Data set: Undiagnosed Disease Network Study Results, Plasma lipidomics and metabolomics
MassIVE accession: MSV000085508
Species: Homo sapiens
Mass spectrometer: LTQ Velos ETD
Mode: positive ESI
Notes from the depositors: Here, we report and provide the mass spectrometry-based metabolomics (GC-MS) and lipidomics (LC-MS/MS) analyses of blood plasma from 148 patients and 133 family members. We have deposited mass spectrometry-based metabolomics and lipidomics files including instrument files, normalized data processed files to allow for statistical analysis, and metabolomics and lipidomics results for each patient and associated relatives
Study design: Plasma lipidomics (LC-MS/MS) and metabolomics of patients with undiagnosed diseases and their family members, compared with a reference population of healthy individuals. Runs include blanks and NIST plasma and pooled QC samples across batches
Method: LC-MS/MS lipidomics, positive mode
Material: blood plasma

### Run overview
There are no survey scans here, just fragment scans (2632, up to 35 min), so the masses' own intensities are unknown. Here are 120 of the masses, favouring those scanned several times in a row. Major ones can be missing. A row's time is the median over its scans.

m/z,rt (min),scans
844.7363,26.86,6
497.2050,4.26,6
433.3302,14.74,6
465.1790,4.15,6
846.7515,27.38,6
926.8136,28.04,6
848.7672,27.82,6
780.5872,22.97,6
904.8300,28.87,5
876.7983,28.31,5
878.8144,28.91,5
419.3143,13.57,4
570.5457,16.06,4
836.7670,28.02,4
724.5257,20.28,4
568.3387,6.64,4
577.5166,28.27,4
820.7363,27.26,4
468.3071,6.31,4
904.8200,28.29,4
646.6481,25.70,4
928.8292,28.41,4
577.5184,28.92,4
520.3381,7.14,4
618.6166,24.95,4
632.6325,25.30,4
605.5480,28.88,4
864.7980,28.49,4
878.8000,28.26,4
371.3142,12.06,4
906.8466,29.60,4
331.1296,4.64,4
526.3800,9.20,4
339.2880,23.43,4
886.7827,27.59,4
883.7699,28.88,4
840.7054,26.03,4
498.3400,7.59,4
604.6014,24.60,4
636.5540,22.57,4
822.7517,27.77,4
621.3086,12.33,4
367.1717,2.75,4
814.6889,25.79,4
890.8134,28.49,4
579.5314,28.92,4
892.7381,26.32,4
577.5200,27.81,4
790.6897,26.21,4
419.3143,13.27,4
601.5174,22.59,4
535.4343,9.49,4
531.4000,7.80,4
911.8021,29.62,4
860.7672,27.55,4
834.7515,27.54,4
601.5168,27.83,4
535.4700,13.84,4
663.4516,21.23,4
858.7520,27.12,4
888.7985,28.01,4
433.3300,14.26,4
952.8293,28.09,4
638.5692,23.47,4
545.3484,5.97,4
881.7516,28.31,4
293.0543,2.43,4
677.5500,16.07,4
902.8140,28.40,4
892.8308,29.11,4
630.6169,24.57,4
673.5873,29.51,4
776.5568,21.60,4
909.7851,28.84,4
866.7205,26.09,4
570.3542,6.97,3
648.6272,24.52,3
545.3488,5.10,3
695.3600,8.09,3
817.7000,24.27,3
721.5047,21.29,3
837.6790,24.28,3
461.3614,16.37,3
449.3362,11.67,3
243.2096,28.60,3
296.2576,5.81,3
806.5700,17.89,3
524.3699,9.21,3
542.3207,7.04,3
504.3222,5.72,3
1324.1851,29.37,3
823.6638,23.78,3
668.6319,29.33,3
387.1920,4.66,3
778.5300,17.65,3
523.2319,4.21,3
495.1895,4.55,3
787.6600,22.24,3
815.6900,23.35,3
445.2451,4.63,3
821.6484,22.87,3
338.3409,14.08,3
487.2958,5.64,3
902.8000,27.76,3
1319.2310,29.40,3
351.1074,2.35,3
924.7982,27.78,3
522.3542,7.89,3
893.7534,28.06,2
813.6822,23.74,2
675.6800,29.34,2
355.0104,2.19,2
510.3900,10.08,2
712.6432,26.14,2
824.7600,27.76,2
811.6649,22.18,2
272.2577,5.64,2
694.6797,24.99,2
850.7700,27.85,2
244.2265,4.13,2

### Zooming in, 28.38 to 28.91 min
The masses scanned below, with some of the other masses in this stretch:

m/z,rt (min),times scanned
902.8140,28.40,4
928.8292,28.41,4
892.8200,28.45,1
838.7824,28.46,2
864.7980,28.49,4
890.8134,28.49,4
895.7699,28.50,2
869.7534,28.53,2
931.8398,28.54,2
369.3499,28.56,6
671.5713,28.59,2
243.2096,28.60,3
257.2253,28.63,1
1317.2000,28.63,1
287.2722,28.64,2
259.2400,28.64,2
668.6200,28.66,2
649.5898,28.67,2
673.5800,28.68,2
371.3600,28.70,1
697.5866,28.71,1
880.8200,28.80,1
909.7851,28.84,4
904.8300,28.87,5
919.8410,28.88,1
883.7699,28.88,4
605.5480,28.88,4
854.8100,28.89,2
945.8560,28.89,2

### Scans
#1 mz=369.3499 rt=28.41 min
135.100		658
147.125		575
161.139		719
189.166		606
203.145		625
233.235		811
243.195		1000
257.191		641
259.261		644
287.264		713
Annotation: Ion formula C27H45+; adduct and structure open. This scan alone may not settle the call. Some main peaks are unassigned, so the spectrum may be mixed.

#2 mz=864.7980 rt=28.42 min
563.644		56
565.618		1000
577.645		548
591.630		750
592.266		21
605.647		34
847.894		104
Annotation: Ion formula C54H106NO6+; adduct and structure open. This scan alone may not settle the call.

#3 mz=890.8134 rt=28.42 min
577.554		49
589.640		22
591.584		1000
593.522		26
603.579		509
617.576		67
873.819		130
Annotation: Ion formula probably C56H108NO6+. This scan alone may not settle the call.

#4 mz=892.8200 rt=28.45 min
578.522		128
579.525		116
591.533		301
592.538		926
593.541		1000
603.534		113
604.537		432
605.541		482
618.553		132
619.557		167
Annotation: Ion formula C56H108NO6+; adduct and structure open. What was isolated is the M+2 isotope of that ion.

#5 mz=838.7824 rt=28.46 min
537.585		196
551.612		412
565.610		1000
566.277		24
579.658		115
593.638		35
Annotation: Ion formula probably C52H104NO6+. This scan alone may not settle the call.

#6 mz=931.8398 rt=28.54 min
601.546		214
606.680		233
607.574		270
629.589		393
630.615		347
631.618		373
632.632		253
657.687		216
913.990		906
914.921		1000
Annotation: Ion formula probably C58H111N2O6+. This ion alone may not settle the call.

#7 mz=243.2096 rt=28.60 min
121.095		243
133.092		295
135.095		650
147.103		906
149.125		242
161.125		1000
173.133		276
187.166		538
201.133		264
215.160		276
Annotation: Ion formula C18H27+; adduct and structure open. This scan alone may not settle the call. Some main peaks are unassigned, so the spectrum may be mixed.

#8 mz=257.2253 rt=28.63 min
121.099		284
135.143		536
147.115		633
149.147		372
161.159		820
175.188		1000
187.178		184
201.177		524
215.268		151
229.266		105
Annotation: Ion formula C19H29+; adduct and structure open. This scan alone may not settle the call. Some main peaks are unassigned, so the spectrum may be mixed.

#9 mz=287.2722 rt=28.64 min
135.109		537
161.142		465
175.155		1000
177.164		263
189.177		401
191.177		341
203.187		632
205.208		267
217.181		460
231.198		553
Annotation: Ion formula C21H35+; adduct and structure open. This scan alone may not settle the call. Some main peaks are unassigned, so the spectrum may be mixed.

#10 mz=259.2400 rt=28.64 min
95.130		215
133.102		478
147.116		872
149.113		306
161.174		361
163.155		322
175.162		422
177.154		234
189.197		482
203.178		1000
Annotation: Ion formula C19H31+; adduct and structure open. This scan alone may not settle the call. Some main peaks are unassigned, so the spectrum may be mixed.

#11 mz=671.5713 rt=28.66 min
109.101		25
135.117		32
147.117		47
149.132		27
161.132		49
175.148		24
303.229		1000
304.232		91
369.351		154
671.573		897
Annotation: [M+Na]+ of C45H76O2. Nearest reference: CE 18:2; the fit is partial. Double-bond position and branching are not determined. Compound class: cholesteryl ester.
Fragment ions: 161.132 = C12H17+; 303.229 = C18H32NaO2+; 369.351 = C27H45+; 671.573 = C45H76NaO2+ precursor

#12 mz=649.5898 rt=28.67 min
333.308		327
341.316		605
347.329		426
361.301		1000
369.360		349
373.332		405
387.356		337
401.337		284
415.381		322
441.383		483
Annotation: Appears at about the same time as scan 11, and the two masses fit one molecule, C45H76O2, as [M+Na]+ there and [M+H]+ here. That would make the ion C45H77O2+.

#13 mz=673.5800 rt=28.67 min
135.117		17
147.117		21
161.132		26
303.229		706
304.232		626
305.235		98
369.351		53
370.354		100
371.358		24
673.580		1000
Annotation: Ion formula probably C45H76NaO2+. What was isolated is the M+2 isotope of that ion.

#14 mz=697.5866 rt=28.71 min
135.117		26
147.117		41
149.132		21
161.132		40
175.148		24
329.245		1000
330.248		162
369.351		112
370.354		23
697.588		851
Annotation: Ion C47H78NaO2+, likely [M+Na]+ of C47H78O2; structure open. Class: Steroids and steroid derivatives.
Fragment ions: 147.117 = C11H15+; 329.245 = C20H34NaO2+; 369.351 = C27H45+; 697.588 = C47H78NaO2+ precursor

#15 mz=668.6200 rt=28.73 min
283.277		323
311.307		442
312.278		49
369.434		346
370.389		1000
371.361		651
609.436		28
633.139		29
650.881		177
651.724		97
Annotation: Ion formula probably C41H82NO5+. This scan alone may not settle the call.

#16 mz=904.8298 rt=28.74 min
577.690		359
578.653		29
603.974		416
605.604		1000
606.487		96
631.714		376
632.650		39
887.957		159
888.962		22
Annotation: Ion formula probably C57H110NO6+.

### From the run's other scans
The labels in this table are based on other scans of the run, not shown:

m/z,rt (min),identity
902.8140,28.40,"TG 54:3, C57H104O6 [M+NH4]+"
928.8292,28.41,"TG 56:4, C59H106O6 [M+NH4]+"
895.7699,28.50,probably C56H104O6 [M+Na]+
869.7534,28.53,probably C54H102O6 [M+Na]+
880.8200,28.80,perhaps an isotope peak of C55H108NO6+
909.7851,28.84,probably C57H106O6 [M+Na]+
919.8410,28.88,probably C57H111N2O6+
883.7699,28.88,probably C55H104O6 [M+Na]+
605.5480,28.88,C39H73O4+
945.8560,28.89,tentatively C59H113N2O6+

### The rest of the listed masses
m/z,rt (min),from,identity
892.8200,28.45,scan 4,perhaps an isotope peak of C56H108NO6+
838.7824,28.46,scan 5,tentatively C52H104NO6+
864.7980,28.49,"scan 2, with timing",probably [M+NH4]+ of the molecule that gives 869.7534 (C54H102O6)
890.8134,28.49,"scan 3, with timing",probably [M+NH4]+ of the molecule that gives 895.7699 (C56H104O6)
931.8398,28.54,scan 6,tentatively C58H111N2O6+
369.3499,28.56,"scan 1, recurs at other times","probably C27H45+ (the spectrum may be mixed) (perhaps background, or a peak's tail)"
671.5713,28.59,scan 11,"tentatively CE 18:2 or an isomer, C45H76O2 [M+Na]+"
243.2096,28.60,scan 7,probably C18H27+ (the spectrum may be mixed)
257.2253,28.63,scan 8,probably C19H29+ (the spectrum may be mixed)
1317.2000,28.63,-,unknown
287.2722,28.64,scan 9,probably C21H35+ (the spectrum may be mixed)
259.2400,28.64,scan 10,probably C19H31+ (the spectrum may be mixed)
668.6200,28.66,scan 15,tentatively C41H82NO5+
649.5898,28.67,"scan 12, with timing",probably [M+H]+ of the molecule that gives 671.5713 (tentatively CE 18:2 or an isomer)
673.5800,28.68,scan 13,perhaps an isotope peak of C45H76NaO2+
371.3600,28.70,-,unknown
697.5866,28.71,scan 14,probably C47H78O2 [M+Na]+
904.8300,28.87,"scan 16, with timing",probably [M+NH4]+ of the molecule that gives 909.7851 (C57H106O6)
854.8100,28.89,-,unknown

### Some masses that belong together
- At 28.50 min, 2 masses probably come from one molecule, C56H104O6: 895.7699 [M+Na]+ and 890.8134 [M+NH4]+.
- At 28.53 min, 2 masses probably come from one molecule, C54H102O6: 869.7534 [M+Na]+ and 864.7980 [M+NH4]+.
- At 28.59 min, 2 masses probably come from one molecule, tentatively CE 18:2 or an isomer (C45H76O2): 671.5713 [M+Na]+ and 649.5898 [M+H]+.
- At 28.84 min, 2 masses probably come from one molecule, C57H106O6: 909.7851 [M+Na]+ and 904.8300 [M+NH4]+.